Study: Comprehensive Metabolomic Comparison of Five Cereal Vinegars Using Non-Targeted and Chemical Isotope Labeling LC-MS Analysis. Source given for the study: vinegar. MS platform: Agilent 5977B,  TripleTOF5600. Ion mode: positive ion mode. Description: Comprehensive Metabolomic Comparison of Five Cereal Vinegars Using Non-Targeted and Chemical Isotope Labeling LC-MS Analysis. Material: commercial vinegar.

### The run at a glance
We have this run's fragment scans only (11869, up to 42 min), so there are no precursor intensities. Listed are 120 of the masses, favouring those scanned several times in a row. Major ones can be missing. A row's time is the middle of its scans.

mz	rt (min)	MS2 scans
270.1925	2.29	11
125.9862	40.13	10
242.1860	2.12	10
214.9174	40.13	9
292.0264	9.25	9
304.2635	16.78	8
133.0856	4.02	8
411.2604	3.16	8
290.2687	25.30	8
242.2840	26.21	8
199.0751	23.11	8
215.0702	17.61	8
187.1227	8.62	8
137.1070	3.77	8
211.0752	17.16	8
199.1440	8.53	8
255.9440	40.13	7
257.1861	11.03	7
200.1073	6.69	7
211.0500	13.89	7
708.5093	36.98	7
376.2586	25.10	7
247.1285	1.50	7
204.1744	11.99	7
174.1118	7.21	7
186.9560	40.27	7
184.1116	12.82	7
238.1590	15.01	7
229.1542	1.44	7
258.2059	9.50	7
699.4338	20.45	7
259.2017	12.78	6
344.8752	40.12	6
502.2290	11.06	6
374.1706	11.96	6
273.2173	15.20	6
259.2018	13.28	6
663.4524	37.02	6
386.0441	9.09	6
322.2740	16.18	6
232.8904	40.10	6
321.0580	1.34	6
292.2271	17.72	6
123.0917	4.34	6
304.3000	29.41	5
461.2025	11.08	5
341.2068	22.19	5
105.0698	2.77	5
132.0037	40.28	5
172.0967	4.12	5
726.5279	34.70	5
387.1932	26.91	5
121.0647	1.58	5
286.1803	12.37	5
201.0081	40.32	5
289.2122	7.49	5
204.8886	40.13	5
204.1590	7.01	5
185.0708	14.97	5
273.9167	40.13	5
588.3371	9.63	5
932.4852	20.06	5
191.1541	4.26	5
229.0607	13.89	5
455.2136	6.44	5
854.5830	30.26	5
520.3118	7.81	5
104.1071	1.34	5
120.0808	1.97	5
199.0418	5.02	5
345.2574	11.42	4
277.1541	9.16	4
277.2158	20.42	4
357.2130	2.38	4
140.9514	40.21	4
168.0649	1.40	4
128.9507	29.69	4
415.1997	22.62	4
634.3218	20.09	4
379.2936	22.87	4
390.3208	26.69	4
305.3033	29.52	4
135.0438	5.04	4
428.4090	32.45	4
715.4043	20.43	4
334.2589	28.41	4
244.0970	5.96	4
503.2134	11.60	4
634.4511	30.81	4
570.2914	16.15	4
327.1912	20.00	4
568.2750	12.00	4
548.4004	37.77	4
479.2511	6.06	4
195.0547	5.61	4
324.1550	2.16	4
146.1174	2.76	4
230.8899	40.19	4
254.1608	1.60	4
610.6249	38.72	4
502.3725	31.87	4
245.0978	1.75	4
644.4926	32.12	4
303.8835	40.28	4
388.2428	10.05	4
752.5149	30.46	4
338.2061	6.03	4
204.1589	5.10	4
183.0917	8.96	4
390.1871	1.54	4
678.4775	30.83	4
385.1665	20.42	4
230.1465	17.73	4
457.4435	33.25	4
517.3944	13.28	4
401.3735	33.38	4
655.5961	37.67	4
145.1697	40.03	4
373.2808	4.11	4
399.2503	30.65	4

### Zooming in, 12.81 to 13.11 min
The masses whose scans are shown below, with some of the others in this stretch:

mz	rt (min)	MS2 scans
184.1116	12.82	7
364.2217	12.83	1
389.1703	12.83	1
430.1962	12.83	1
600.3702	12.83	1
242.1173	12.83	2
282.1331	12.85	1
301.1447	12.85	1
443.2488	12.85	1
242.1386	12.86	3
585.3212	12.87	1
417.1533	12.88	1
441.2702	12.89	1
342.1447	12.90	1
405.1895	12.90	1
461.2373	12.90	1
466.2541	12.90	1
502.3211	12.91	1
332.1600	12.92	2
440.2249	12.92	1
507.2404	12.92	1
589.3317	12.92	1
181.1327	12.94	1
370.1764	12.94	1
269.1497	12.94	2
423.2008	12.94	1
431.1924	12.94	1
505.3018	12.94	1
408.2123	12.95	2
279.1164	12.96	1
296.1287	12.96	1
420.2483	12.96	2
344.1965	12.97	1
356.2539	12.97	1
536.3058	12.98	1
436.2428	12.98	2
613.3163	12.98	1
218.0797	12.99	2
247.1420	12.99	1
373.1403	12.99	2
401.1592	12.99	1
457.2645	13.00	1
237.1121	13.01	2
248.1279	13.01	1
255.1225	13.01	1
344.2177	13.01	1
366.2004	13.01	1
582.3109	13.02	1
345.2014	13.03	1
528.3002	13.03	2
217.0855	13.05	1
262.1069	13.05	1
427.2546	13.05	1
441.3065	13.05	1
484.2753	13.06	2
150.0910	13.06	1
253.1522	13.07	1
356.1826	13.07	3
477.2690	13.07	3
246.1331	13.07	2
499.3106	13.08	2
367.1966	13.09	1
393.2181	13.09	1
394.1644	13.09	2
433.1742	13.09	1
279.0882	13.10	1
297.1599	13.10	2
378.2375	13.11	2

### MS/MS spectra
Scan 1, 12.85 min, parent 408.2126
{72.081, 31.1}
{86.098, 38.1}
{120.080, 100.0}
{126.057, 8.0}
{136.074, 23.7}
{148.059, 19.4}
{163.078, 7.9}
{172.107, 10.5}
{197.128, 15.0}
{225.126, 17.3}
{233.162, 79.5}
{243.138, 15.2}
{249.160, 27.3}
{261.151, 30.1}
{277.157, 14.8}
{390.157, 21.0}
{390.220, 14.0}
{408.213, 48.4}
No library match. Formula: undetermined. By mass alone: 72.081 C4H10N+.

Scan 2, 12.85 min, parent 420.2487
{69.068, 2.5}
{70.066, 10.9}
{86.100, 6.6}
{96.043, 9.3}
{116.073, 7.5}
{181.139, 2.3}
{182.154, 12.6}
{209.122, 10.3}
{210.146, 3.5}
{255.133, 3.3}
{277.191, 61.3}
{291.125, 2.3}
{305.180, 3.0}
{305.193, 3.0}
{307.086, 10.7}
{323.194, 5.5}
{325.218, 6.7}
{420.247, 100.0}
Best ion formula, uncertain: C22H34N3O5+.
Assigned peaks: m/z 70.066 C4H8N+ | m/z 96.043 C5H6NO+ | m/z 182.154 C11H20NO+ | m/z 210.146 C7H20N3O4+ | m/z 255.133 C12H19N2O4+ | m/z 277.191 C16H25N2O2+ | m/z 420.247 C22H34N3O5+ precursor

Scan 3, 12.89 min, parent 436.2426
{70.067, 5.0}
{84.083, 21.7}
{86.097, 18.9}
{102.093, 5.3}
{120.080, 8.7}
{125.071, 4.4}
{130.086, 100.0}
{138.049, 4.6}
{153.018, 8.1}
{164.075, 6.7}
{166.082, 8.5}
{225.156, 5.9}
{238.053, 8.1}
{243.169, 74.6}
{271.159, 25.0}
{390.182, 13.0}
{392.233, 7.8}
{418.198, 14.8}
C22H34N3O6+; most likely C22H33N3O6 as [M+H]+. No structure assigned.
Assigned peaks: m/z 86.097 C5H12N+ | m/z 120.080 C8H10N+ | m/z 125.071 C6H9N2O+ | m/z 130.086 C6H12NO2+ | m/z 153.018 C7H5O4+ | m/z 166.082 C4H12N3O4+ | m/z 243.169 C12H23N2O3+

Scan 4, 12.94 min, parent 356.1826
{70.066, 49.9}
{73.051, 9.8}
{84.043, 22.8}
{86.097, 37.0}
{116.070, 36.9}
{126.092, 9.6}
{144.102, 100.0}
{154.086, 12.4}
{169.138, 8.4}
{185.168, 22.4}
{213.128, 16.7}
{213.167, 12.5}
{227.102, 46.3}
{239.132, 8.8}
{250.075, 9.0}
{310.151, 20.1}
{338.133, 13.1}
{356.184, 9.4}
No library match. Formula: undetermined. By mass alone: 126.092 C7H12NO+, 116.070 C5H10NO2+, 86.097 C5H12N+, 70.066 C4H8N+. Commonly read as 86.097 (leucine or isoleucine immonium), 70.066 (proline immonium), though other structures fit.

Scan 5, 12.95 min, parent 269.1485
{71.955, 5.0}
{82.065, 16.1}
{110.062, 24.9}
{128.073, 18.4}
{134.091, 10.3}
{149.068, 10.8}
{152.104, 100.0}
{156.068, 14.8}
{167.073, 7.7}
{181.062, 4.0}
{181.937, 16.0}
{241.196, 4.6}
Best ion formula, uncertain: C13H21N2O4+. The call may need more than this one scan.

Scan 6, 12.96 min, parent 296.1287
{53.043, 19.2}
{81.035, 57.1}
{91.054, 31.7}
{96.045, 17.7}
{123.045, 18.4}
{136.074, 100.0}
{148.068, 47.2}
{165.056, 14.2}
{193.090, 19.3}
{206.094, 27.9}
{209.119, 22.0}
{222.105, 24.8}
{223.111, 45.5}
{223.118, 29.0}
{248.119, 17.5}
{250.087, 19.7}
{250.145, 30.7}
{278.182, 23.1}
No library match. Formula: undetermined. Mass differences fit C2H6O to 250.087. By mass alone: 91.054 C7H7+. Commonly read as 91.054 (benzyl or tropylium), though other structures fit.

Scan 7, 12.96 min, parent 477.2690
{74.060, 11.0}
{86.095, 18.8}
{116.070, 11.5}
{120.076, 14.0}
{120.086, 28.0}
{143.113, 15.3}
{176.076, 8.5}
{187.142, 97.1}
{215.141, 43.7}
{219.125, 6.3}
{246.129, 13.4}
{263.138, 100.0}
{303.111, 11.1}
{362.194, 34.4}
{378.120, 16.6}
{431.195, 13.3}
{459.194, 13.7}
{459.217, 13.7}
Best ion formula, uncertain: C24H37N4O6+.
Assigned peaks: m/z 74.060 C3H8NO+ | m/z 86.095 C5H12N+ | m/z 120.076 C3H10N3O2+ | m/z 219.125 C11H15N4O+ | m/z 246.129 C18H16N+ | m/z 263.138 C14H19N2O3+ | m/z 362.194 C20H28NO5+

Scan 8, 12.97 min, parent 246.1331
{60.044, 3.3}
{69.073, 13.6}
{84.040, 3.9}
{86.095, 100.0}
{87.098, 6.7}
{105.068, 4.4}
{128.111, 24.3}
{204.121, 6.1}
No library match. Tentative formulas, best first: C11H20NO5+ 0.24. By mass alone: 86.095 C5H12N+. Commonly read as 86.095 (leucine or isoleucine immonium), though other structures fit.

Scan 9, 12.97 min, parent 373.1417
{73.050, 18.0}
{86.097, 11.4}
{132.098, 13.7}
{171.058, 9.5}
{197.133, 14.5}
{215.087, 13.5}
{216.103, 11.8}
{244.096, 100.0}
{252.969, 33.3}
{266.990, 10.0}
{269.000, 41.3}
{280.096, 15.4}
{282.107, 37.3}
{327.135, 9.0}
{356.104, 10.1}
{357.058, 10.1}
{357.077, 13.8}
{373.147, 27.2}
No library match. Formula: undetermined. By mass alone: 86.097 C5H12N+.

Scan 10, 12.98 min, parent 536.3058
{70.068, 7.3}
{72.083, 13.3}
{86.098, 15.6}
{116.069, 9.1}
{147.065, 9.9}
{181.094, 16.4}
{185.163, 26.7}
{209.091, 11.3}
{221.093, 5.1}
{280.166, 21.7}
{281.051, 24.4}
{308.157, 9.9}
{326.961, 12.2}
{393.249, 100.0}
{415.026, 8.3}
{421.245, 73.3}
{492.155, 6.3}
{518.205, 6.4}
C26H42N5O7+; most likely C26H41N5O7 as [M+H]+. No structure assigned.
Assigned peaks: m/z 147.065 C6H11O4+ | m/z 181.094 C4H13N4O4+ | m/z 209.091 C10H13N2O3+ | m/z 221.093 C11H13N2O3+ | m/z 280.166 C14H22N3O3+ | m/z 281.051 C10H9N4O6+ | m/z 308.157 C10H22N5O6+ | m/z 393.249 C20H33N4O4+ | m/z 421.245 C21H33N4O5+
Ranked candidates for C26H41N5O7 [M+H]+: CCC(C)C(NC(=O)C(NC(=O)C1CCCN1C(=O)C1CCC(=O)N1)C(C)C)C(=O)N1CCCC1C(=O)O (in silico), p=11% | none of these, p=89%

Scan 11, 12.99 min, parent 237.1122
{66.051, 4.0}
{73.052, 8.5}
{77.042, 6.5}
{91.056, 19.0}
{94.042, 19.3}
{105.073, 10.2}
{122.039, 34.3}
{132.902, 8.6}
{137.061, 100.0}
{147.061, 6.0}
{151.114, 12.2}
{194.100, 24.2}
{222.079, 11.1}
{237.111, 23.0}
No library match. Formula: undetermined. Mass differences fit C6H10O4 to 91.056. By mass alone: 91.056 C7H7+. Commonly read as 91.056 (benzyl or tropylium), though other structures fit.

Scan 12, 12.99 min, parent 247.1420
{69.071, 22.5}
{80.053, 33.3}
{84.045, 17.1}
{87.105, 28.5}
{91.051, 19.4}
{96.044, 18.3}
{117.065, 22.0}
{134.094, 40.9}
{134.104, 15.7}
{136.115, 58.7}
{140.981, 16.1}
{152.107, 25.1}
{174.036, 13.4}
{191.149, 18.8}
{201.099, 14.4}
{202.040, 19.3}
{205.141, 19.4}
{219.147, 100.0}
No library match. Formula: undetermined. Mass differences fit CO to 219.147, C2H6O to 201.099. By mass alone: 117.065 C4H9N2O2+, 84.045 C4H6NO+, 69.071 C5H9+. Commonly read as 84.045 (glutamate or glutamine fragment), though other structures fit.

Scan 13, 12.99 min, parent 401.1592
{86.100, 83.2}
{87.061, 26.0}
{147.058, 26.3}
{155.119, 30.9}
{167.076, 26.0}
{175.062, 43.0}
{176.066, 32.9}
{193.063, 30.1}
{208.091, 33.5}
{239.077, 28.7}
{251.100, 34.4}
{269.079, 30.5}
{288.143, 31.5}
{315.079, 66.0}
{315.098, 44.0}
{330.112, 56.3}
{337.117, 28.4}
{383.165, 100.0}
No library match. Formula: undetermined.

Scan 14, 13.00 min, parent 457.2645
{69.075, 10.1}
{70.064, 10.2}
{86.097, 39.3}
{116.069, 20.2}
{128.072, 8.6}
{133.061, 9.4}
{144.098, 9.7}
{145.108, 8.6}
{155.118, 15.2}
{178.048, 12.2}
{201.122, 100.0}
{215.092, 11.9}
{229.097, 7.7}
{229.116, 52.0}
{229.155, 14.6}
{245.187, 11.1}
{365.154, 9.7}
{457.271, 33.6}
Best ion formula, uncertain: C21H37N4O7+.
Assigned peaks: m/z 70.064 C4H8N+ | m/z 86.097 C5H12N+ | m/z 128.072 C6H10NO2+ | m/z 133.061 C4H9N2O3+ | m/z 145.108 C5H13N4O+ | m/z 155.118 C8H15N2O+ | m/z 229.097 C13H13N2O2+ | m/z 229.116 C5H17N4O6+ | m/z 229.155 C11H21N2O3+ | m/z 245.187 C12H25N2O3+ | m/z 457.271 C21H37N4O7+ precursor

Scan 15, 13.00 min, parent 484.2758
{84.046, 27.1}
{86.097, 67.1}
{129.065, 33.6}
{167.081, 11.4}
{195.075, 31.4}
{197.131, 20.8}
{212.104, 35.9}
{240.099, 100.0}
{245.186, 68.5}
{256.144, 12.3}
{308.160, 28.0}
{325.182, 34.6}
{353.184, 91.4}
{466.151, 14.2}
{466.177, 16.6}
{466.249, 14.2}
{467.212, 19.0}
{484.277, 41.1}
C22H38N5O7+; most likely C22H37N5O7 as [M+H]+. No structure assigned.
Assigned peaks: m/z 86.097 C5H12N+ | m/z 167.081 C8H11N2O2+ | m/z 212.104 C9H14N3O3+ | m/z 245.186 C12H25N2O3+ | m/z 256.144 C15H18N3O+ | m/z 308.160 C15H22N3O4+ | m/z 484.277 C22H38N5O7+ precursor

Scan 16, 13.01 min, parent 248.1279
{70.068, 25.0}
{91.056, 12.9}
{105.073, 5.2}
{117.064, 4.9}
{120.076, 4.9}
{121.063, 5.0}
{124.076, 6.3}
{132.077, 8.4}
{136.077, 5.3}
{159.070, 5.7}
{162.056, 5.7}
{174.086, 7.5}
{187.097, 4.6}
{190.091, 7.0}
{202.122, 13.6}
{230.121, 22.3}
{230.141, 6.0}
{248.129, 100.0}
C14H18NO3+; most likely C14H17NO3 as [M+H]+. No structure assigned.

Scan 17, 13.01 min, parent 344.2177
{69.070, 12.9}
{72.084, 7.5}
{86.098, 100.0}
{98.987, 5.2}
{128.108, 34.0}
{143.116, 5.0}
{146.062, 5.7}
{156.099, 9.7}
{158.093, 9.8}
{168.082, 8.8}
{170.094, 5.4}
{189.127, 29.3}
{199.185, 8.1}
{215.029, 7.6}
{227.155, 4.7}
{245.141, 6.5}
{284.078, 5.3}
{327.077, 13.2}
Best ion formula, uncertain: C16H30N3O5+.
Assigned peaks: m/z 69.070 C5H9+ | m/z 86.098 C5H12N+ | m/z 128.108 C7H14NO+ | m/z 158.093 C6H12N3O2+ | m/z 189.127 C13H17O+ | m/z 227.155 C15H19N2+

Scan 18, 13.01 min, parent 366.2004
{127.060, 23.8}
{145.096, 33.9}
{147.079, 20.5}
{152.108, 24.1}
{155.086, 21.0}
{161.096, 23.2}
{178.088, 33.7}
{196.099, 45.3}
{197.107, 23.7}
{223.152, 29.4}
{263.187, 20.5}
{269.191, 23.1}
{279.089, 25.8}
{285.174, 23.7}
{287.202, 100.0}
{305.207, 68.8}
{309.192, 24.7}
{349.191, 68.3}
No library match. Formula: undetermined. By mass alone: 155.086 C12H11+, 152.108 C9H14NO+.

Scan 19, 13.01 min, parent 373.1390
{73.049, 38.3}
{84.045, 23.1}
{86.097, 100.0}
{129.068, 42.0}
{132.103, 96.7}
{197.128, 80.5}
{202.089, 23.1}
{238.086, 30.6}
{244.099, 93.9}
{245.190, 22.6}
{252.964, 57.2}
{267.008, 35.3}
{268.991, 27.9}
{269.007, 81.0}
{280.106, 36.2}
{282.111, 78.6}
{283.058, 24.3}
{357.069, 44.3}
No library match. Formula: undetermined. Mass differences fit C5H7NO3 to 244.099. By mass alone: 132.103 C6H14NO2+, 86.097 C5H12N+, 84.045 C4H6NO+. Commonly read as 86.097 (leucine or isoleucine immonium), 84.045 (glutamate or glutamine fragment), though other structures fit.

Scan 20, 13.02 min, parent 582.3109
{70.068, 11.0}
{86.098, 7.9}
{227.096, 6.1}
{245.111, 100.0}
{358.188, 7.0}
C27H44N5O9+; most likely C27H43N5O9 as [M+H]+. No structure assigned.
Assigned peaks: m/z 86.098 C5H12N+ | m/z 245.111 C5H17N4O7+

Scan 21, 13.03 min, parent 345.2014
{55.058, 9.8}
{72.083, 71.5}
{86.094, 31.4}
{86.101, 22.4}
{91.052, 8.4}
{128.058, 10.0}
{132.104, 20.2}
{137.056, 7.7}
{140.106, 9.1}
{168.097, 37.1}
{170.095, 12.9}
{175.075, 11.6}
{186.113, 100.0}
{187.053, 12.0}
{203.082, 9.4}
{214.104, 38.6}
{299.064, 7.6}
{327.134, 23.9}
C16H29N2O6+; most likely C16H28N2O6 as [M+H]+. No structure assigned. Much of the strong signal is not assigned to this ion.

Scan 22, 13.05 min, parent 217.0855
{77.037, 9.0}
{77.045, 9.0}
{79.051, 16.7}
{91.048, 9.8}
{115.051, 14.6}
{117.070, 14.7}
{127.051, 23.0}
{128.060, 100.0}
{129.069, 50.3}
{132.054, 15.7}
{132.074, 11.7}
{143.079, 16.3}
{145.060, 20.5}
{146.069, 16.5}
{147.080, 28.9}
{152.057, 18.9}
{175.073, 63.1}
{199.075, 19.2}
C13H13O3+; most likely C13H12O3 as [M+H]+. No structure assigned. Much of the strong signal is not assigned to this ion.

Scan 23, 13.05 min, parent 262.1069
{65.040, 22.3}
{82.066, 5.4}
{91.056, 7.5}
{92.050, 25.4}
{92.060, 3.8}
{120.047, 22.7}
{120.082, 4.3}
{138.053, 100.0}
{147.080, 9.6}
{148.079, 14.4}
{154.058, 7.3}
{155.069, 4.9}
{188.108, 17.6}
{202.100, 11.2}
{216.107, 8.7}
Best ion formula, uncertain: C14H16NO4+. The call may need more than this one scan.

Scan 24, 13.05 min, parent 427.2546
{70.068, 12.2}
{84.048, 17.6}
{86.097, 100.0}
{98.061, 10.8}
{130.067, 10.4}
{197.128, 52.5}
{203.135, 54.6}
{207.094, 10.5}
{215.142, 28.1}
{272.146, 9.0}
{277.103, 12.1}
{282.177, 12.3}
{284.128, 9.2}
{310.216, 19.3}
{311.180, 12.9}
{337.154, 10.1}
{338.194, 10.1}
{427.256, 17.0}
Best ion formula, uncertain: C20H35N4O6+.
Assigned peaks: m/z 86.097 C5H12N+ | m/z 197.128 C10H17N2O2+ | m/z 215.142 C15H19O+ | m/z 284.128 C17H18NO3+ | m/z 338.194 C18H28NO5+ (C2H7N3O lost) | m/z 427.256 C20H35N4O6+ precursor

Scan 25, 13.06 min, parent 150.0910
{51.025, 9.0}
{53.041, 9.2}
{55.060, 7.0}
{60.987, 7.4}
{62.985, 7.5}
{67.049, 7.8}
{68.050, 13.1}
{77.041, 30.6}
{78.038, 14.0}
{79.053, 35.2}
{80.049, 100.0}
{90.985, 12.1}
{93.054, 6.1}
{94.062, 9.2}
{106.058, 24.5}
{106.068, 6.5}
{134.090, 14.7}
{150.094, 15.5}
C9H12NO+; most likely C9H11NO as [M+H]+. No structure assigned.
Assigned peaks: m/z 68.050 C4H6N+ (C5H6O lost) | m/z 79.053 C6H7+ (C3H5NO lost) | m/z 80.049 C5H6N+ (C4H6O lost)
Ranked candidates for C9H11NO [M+H]+: 5,6,7,8-tetrahydro-1H-cyclohepta[b]pyrrol-4-one, O=C1CCCCc2[nH]ccc21, p=17% | (3-cyclopropyl-4-pyridinyl)methanol, OCc1ccncc1C1CC1, p=4% | none of these, p=79%

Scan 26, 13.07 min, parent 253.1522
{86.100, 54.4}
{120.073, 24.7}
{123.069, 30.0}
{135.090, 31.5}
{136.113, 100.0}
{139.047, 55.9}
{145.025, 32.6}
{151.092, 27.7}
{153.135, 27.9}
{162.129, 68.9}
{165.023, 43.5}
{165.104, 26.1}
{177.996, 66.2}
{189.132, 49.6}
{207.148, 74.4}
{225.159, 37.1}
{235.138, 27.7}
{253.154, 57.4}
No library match. Tentative formulas, best first: C13H21N2O3+ 0.29. Mass differences fit CO to 225.159, CH2O2 to 207.148.

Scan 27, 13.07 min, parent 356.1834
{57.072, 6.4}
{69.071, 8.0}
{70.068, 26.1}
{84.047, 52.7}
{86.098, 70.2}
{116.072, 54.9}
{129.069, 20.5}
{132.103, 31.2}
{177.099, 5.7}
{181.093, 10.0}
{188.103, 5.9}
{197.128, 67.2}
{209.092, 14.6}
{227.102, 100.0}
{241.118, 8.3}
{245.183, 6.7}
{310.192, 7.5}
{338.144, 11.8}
Best ion formula, uncertain: C16H26N3O6+. This scan alone may not settle the call.
Assigned peaks: m/z 116.072 C5H10NO2+ | m/z 129.069 C10H9+ | m/z 132.103 C6H14NO2+ | m/z 188.103 C7H14N3O3+ | m/z 197.128 C10H17N2O2+ | m/z 209.092 C10H13N2O3+ | m/z 227.102 C10H15N2O4+ | m/z 241.118 C11H17N2O4+

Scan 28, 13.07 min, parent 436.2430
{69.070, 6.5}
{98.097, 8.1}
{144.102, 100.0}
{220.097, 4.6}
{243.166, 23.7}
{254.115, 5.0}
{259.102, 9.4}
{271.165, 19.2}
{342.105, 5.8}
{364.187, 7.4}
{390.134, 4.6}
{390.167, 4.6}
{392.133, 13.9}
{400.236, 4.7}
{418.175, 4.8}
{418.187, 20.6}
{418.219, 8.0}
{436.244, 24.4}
Best ion formula, uncertain: C22H34N3O6+.
Assigned peaks: m/z 69.070 C5H9+ | m/z 98.097 C6H12N+ | m/z 144.102 C7H14NO2+ | m/z 220.097 C12H14NO3+ | m/z 271.165 C13H23N2O4+ | m/z 364.187 C18H26N3O5+ (C4H8O lost) | m/z 436.244 C22H34N3O6+ precursor

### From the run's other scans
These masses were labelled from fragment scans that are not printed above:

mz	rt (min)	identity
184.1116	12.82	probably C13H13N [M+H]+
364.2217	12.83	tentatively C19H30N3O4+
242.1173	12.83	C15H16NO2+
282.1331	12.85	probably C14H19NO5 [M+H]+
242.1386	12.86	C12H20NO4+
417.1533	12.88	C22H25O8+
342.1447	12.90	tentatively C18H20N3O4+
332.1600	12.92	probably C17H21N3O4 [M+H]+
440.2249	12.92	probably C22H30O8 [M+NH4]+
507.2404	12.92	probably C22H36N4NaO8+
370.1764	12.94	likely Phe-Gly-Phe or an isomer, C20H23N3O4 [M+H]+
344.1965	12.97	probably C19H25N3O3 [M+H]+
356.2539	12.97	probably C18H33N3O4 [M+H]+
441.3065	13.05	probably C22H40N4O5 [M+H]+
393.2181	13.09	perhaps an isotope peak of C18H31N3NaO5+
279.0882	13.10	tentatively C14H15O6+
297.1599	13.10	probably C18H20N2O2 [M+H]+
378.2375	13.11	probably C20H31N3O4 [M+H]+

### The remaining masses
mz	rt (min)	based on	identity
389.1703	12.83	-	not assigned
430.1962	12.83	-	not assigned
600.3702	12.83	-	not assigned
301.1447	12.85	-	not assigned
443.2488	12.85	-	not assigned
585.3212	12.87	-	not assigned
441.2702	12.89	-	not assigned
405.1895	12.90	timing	probably [M+H-H2O]+ of the molecule that gives 440.2249 (C22H30O8)
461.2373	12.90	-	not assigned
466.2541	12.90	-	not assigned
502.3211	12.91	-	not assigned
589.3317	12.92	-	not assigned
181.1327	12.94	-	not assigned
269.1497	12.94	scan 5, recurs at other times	tentatively C13H21N2O4+ (perhaps background, or a peak's tail)
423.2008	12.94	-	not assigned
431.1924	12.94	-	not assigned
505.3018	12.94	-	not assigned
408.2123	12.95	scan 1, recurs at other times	not assigned (perhaps background, or a peak's tail)
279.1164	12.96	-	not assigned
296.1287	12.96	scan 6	not assigned
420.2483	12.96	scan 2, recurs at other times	tentatively C22H34N3O5+ (perhaps background, or a peak's tail)
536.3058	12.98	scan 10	probably C26H41N5O7 [M+H]+
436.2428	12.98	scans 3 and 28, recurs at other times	probably C22H33N3O6 [M+H]+ (perhaps background, or a peak's tail)
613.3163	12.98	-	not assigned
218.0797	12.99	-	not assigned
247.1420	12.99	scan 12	not assigned
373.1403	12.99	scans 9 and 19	not assigned
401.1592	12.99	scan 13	not assigned
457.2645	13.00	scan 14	tentatively C21H37N4O7+
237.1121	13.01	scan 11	not assigned
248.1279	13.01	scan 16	probably C14H17NO3 [M+H]+
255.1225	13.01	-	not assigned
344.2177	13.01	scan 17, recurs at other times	tentatively C16H30N3O5+ (perhaps background, or a peak's tail)
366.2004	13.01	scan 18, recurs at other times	not assigned (perhaps background, or a peak's tail)
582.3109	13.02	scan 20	probably C27H43N5O9 [M+H]+
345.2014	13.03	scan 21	probably C16H28N2O6 [M+H]+ (the spectrum may be mixed)
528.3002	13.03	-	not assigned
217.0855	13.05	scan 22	probably C13H12O3 [M+H]+ (the spectrum may be mixed)
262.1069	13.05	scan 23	tentatively C14H16NO4+
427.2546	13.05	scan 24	tentatively C20H35N4O6+
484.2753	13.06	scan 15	probably C22H37N5O7 [M+H]+
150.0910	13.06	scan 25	probably C9H11NO [M+H]+
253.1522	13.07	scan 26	not assigned
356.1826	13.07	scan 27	tentatively C16H26N3O6+
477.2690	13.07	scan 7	tentatively C24H37N4O6+
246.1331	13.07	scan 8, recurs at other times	not assigned (perhaps background, or a peak's tail)
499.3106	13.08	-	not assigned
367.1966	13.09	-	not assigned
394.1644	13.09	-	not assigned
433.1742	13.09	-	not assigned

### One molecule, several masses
- At 12.92 min, 2 masses probably come from one molecule, C22H30O8: 440.2249 [M+NH4]+ and 405.1895 [M+H-H2O]+.